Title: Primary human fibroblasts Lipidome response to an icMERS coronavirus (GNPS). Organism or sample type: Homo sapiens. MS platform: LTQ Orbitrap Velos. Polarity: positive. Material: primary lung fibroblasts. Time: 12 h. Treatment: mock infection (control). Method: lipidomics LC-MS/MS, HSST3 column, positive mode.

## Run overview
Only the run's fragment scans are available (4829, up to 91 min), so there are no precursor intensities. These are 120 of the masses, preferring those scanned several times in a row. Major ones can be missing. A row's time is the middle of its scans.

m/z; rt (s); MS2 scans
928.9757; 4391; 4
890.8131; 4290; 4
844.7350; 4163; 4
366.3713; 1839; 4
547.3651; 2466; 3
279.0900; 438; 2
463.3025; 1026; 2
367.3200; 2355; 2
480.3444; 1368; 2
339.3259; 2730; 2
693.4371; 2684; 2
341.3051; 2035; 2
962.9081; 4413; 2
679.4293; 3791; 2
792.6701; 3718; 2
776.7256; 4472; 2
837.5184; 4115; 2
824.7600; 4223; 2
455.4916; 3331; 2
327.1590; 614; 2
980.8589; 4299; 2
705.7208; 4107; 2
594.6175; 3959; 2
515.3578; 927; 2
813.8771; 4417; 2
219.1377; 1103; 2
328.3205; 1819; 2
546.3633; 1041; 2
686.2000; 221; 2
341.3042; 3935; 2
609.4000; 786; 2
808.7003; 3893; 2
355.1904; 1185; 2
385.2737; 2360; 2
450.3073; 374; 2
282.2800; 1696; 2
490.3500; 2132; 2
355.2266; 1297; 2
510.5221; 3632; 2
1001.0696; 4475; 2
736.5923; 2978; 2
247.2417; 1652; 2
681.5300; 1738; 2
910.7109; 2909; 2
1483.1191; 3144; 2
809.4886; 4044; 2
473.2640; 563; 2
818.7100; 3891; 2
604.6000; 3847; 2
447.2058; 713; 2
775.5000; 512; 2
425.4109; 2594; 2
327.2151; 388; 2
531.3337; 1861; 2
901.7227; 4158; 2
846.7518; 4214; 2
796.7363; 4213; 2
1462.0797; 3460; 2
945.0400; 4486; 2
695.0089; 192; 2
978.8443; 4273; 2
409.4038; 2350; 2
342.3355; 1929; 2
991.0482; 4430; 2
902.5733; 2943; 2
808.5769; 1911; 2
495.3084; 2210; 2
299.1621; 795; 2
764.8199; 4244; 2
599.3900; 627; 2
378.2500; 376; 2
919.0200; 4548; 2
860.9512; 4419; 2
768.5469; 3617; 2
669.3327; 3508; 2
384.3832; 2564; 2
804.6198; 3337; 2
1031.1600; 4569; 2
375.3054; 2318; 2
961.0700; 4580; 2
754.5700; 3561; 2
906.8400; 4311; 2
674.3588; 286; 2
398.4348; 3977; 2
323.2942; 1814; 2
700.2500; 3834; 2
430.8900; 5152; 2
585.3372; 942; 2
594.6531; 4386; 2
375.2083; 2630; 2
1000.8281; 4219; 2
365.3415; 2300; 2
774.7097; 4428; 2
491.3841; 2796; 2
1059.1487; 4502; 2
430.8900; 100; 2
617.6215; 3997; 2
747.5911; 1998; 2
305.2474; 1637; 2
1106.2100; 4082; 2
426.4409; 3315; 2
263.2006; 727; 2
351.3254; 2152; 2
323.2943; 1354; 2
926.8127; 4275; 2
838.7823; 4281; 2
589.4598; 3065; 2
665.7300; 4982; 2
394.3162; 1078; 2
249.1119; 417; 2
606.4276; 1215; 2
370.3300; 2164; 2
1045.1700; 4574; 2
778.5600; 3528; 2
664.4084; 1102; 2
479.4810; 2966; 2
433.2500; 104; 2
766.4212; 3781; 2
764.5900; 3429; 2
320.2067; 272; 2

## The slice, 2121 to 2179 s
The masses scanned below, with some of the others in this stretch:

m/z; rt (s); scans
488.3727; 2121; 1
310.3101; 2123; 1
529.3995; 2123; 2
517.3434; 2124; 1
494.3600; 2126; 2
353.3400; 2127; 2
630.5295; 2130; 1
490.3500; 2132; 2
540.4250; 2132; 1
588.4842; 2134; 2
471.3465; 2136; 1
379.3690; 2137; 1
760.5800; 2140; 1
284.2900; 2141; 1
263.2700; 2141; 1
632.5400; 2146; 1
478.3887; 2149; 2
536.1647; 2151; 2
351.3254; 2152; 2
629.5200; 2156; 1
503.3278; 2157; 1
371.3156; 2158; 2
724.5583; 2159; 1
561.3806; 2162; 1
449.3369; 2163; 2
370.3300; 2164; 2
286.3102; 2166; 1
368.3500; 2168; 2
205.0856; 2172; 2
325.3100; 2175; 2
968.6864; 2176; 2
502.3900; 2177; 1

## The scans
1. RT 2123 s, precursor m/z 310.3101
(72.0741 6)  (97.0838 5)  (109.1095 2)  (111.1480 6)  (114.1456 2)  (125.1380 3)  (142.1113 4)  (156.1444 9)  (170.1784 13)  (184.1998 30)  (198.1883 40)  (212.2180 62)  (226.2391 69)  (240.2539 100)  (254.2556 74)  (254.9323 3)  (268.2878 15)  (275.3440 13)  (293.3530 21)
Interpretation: Best ion formula, uncertain: C20H40NO+. A better scan would help confirm this. Much of the strong signal is not assigned to this ion.

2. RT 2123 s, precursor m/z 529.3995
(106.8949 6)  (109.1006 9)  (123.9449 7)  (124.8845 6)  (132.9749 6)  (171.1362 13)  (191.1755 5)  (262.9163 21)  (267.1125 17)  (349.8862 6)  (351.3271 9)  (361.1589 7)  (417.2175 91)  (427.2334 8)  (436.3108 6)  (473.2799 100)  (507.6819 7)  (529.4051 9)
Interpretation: Ion formula C32H53N2O4+; adduct and structure open. Another ion of the same compound would help confirm this. Much of the strong signal is not assigned to this ion.

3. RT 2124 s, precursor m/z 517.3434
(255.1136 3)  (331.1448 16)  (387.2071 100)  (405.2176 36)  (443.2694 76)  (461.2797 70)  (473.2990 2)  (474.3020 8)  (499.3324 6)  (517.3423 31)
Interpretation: Formula candidates: C33H45N2O3+, score 0.26. Losses from the precursor: C4H8 to 461.2797.

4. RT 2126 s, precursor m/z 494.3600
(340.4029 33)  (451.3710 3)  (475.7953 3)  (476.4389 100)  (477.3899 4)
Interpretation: Ion formula C25H53NO6P+; adduct and structure open. A better scan would help confirm this. Much of the strong signal is not assigned to this ion.

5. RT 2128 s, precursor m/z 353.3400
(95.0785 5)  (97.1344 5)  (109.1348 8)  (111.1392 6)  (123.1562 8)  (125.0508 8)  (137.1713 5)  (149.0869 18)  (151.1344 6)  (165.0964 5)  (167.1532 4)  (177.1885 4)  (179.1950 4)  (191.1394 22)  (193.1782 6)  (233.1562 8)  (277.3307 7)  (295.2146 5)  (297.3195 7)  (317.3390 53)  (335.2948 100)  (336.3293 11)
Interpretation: Ion formula C23H45O2+; adduct and structure open. A better scan would help confirm this. Much of the strong signal is not assigned to this ion.

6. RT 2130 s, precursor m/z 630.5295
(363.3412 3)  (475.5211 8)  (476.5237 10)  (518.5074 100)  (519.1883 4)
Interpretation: Formula candidates: C36H72NO7+, score 0.35.

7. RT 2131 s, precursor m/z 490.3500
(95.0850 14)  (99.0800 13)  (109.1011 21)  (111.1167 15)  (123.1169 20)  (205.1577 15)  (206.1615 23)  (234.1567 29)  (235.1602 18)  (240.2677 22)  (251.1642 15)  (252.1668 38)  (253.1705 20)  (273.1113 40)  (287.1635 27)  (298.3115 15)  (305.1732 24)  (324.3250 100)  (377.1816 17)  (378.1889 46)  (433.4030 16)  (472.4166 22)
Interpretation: Low-mass fragments fit 123.1169 C9H15+, 111.1167 C8H15+, 109.1011 C8H13+, 95.0850 C7H11+.

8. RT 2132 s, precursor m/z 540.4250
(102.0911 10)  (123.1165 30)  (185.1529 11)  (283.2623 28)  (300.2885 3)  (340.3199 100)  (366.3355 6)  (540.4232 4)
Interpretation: C31H58NO6+; most likely C31H57NO6 as [M+H]+. No structure assigned. Confidence 0.79. Likely class: Fatty Acyls.
Peaks: 540.4232: precursor; 366.3355: C23H44NO2+; 340.3199: C21H42NO2+; 283.2623: C18H35O2+; 185.1529: C11H21O2+; 123.1165: C9H15+; 102.0911: C5H12NO+
Ranked candidates for C31H57NO6 [M+H]+: CCCCCCCCCCCCCCCC(=O)OCCN1C(C)(C)CC(OC(=O)CCC(=O)O)CC1(C)C (in silico), p=23%; something else, p=77%

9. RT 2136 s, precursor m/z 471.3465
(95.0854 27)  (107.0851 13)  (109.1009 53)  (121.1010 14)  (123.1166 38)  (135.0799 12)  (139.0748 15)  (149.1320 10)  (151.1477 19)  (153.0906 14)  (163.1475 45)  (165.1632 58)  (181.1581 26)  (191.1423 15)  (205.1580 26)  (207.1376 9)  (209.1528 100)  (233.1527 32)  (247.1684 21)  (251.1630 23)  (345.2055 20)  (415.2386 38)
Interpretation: C30H47O4+; most likely C30H46O4 as [M+H]+. No structure assigned. Confidence 0.81.
Peaks: 345.2055: C21H29O4+; 251.1630: C15H23O3+; 247.1684: C16H23O2+; 233.1527: C15H21O2+; 209.1528: C13H21O2+; 207.1376: C13H19O2+; 205.1580: C14H21O+; 191.1423: C13H19O+; 181.1581: C12H21O+; 165.1632: C12H21+; 163.1475: C12H19+; 153.0906: C9H13O2+; 151.1477: C11H19+; 149.1320: C11H17+; 139.0748: C8H11O2+; 135.0799: C9H11O+; 123.1166: C9H15+; 121.1010: C9H13+; 109.1009: C8H13+; 107.0851: C8H11+; 95.0854: C7H11+

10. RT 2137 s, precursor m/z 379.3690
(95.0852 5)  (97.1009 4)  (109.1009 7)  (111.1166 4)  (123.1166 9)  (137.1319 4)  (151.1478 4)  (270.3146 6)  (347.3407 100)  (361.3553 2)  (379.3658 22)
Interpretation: Best ion formula, uncertain: C24H47N2O+. Confidence 0.66.
Peaks: 379.3658: precursor; 347.3407: C23H43N2+ (loss of CH4O); 270.3146: C18H40N+; 123.1166: C9H15+; 109.1009: C8H13+; 97.1009: C7H13+; 95.0852: C7H11+

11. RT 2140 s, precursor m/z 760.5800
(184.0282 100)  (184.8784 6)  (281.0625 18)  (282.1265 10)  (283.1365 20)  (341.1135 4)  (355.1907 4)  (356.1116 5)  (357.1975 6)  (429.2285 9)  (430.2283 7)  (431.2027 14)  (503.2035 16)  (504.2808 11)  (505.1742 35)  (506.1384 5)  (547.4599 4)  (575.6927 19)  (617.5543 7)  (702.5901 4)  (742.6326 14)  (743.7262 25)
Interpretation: Best ion formula, uncertain: C42H83NO8P+. A better scan would help confirm this.

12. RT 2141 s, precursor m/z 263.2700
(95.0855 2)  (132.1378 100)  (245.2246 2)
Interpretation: Best ion formula, uncertain: C14H35N2O2+. Confidence 0.74.
Peaks: 132.1378: C7H18NO+

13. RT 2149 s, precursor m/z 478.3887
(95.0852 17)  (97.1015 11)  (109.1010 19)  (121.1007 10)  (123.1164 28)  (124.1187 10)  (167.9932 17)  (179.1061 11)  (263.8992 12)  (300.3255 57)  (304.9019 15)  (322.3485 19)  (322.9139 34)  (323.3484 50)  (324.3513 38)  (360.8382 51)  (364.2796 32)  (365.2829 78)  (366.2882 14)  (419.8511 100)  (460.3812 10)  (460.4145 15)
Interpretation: Best ion formula, uncertain: C29H52NO4+.

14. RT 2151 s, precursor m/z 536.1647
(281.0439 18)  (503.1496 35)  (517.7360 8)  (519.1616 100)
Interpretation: Reads as siloxane background ion. A better scan would help confirm this. Confidence 0.93.

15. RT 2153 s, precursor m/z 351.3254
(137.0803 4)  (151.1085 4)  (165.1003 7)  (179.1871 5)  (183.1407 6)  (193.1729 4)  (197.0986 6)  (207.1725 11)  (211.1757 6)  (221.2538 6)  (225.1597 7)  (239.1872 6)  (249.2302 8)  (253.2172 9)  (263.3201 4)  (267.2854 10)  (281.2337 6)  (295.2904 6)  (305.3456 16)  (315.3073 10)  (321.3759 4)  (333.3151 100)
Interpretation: Best ion formula, uncertain: C23H43O2+. Confidence 0.79.
Peaks: 333.3151: C23H41O+ (loss of H2O); 253.2172: C16H29O2+ (loss of C7H14); 207.1725: C14H23O+

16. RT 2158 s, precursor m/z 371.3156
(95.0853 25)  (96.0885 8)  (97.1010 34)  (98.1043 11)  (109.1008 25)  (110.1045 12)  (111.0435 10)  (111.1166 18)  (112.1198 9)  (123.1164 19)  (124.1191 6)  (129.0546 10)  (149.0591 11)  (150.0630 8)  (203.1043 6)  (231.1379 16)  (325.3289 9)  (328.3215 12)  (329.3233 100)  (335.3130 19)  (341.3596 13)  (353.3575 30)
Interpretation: Ion formula C22H43O4+; adduct and structure open. A better scan would help confirm this.

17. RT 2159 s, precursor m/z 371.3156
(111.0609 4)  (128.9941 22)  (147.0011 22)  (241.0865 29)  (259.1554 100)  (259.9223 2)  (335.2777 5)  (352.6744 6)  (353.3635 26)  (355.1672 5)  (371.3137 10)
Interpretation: Ion formula C22H43O4+; adduct and structure open. A better scan would help confirm this. Much of the strong signal is not assigned to this ion.

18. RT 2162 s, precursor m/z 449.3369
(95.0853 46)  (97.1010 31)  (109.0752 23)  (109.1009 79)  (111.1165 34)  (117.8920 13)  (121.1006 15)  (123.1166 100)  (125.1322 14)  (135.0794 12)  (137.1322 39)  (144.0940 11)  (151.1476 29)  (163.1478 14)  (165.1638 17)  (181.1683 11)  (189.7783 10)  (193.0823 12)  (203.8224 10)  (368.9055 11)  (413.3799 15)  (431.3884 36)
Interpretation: Formula candidates: C26H45N2O4+, score 0.38. Low-mass fragments fit 165.1638 C12H21+, 163.1478 C12H19+, 151.1476 C11H19+, 137.1322 C10H17+, 125.1322 C9H17+, 123.1166 C9H15+, 121.1006 C9H13+, 111.1165 C8H15+, 109.1009 C8H13+, 97.1010 C7H13+, 95.0853 C7H11+.

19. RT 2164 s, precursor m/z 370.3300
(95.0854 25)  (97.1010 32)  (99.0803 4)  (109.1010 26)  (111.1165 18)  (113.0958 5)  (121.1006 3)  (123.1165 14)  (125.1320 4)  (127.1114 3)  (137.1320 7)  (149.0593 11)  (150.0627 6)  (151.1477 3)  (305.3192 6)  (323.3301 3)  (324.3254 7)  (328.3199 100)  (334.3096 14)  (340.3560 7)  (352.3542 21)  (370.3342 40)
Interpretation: C22H44NO3+; most likely C22H43NO3 as [M+H]+. No structure assigned. Confidence 0.80.
Peaks: 370.3342: precursor; 334.3096: C22H40NO+ (loss of 2 H2O); 328.3199: C20H42NO2+ (loss of C2H2O); 324.3254: C21H42NO+ (loss of CH2O2); 137.1320: C10H17+; 125.1320: C9H17+; 123.1165: C9H15+; 113.0958: C7H13O+; 111.1165: C8H15+; 109.1010: C8H13+; 99.0803: C6H11O+; 97.1010: C7H13+; 95.0854: C7H11+

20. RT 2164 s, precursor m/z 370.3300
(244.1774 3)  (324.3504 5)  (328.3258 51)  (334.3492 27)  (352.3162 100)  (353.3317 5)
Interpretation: Best ion formula, uncertain: C22H44NO3+. A better scan would help confirm this.

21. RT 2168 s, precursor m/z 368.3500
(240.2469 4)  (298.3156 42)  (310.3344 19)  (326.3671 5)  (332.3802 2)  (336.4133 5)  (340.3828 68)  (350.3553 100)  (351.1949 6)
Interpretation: Ion formula C23H46NO2+; adduct and structure open. A better scan would help confirm this. Much of the strong signal is not assigned to this ion.

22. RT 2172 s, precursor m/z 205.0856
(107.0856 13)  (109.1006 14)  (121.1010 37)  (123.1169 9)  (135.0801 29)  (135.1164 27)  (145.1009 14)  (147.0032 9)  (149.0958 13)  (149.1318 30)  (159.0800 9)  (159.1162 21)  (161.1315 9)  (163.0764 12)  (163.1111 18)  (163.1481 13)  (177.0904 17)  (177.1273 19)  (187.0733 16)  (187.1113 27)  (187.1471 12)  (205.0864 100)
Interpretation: Ion formula C12H13O3+; adduct and structure open.

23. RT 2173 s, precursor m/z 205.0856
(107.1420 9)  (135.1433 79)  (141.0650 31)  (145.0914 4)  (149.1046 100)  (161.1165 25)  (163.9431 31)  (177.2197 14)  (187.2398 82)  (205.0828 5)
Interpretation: Ion formula C12H13O3+; adduct and structure open. A better scan would help confirm this. Much of the strong signal is not assigned to this ion.

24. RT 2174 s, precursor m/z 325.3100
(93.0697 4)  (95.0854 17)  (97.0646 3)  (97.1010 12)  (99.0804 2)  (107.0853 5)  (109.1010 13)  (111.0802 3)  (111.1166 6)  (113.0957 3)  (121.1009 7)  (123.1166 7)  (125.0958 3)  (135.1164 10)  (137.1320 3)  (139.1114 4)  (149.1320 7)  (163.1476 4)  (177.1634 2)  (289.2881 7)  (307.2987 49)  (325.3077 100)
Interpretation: C21H41O2+; most likely C21H40O2 as [M+H]+. No structure assigned. Confidence 0.94. Likely class: Fatty Acyls.
Peaks: 325.3077: precursor; 307.2987: C21H39O+ (loss of H2O); 289.2881: C21H37+ (loss of 2 H2O); 177.1634: C13H21+; 163.1476: C12H19+; 149.1320: C11H17+; 139.1114: C9H15O+; 137.1320: C10H17+; 135.1164: C10H15+; 125.0958: C8H13O+; 123.1166: C9H15+; 121.1009: C9H13+; 113.0957: C7H13O+; 111.1166: C8H15+; 111.0802: C7H11O+; 109.1010: C8H13+; 107.0853: C8H11+; 99.0804: C6H11O+; 97.1010: C7H13+; 97.0646: C6H9O+; 95.0854: C7H11+; 93.0697: C7H9+

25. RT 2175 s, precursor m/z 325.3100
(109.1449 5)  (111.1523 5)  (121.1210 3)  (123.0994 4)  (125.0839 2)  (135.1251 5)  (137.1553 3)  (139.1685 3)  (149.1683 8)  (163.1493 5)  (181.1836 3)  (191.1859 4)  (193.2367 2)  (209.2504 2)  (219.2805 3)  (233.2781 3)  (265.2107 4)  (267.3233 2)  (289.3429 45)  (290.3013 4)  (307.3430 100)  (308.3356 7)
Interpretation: Ion formula C21H41O2+; adduct and structure open. A better scan would help confirm this. Much of the strong signal is not assigned to this ion.

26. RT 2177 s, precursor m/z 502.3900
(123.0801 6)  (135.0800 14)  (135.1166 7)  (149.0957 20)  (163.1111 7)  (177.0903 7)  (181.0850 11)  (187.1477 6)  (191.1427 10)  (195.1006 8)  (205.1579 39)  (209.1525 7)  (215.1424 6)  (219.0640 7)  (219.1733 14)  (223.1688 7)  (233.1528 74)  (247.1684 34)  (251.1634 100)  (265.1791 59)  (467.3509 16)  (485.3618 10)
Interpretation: Formula candidates: C31H52NO4+, score 0.65. Assuming C31H52NO4+: assigned ions: 485.3618 C31H49O4+, 467.3509 C31H47O3+, 265.1791 C16H25O3+, 251.1634 C15H23O3+, 247.1684 C16H23O2+, 233.1528 C15H21O2+, 223.1688 C14H23O2+, 219.1733 C15H23O+, 219.0640 C12H11O4+, 215.1424 C15H19O+, 209.1525 C13H21O2+, 205.1579 C14H21O+, 195.1006 C11H15O3+, 191.1427 C13H19O+, 187.1477 C14H19+, 181.0850 C10H13O3+, 177.0903 C11H13O2+, 163.1111 C11H15O+, 149.0957 C10H13O+, 135.1166 C10H15+, 135.0800 C9H11O+, 123.0801 C8H11O+. Losses from the precursor: NH3 to 485.3618, H2O + NH3 to 467.3509.

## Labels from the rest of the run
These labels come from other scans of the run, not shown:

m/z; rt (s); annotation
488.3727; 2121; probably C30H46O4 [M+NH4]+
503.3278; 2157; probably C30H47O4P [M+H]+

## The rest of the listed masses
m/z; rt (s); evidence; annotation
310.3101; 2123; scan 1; tentatively C20H40NO+ (the spectrum may be mixed)
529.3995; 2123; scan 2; probably C32H53N2O4+ (the spectrum may be mixed)
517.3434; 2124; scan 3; unknown
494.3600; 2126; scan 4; probably C25H53NO6P+ (the spectrum may be mixed)
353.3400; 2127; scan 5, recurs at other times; probably C23H45O2+ (the spectrum may be mixed) (perhaps background, or a peak's tail)
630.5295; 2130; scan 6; unknown
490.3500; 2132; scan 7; unknown
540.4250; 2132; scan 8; probably C31H57NO6 [M+H]+
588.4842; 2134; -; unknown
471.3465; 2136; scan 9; probably C30H46O4 [M+H]+
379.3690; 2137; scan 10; tentatively C24H47N2O+
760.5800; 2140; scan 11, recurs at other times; tentatively C42H83NO8P+ (perhaps background, or a peak's tail)
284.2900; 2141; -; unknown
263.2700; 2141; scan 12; tentatively C14H35N2O2+
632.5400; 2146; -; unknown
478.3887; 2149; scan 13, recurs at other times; tentatively C29H52NO4+ (perhaps background, or a peak's tail)
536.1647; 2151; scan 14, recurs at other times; probably a siloxane background ion (perhaps background, or a peak's tail)
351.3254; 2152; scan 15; tentatively C23H43O2+
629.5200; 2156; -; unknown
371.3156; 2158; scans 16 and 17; probably C22H43O4+
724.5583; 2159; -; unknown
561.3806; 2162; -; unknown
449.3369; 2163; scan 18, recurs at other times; unknown (perhaps background, or a peak's tail)
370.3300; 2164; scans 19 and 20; probably C22H43NO3 [M+H]+
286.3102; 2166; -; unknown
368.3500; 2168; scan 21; probably C23H46NO2+ (the spectrum may be mixed)
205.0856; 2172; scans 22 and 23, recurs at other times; probably C12H13O3+ (perhaps background, or a peak's tail)
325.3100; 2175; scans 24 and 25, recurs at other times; probably C21H40O2 [M+H]+ (perhaps background, or a peak's tail)
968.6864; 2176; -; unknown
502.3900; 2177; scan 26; unknown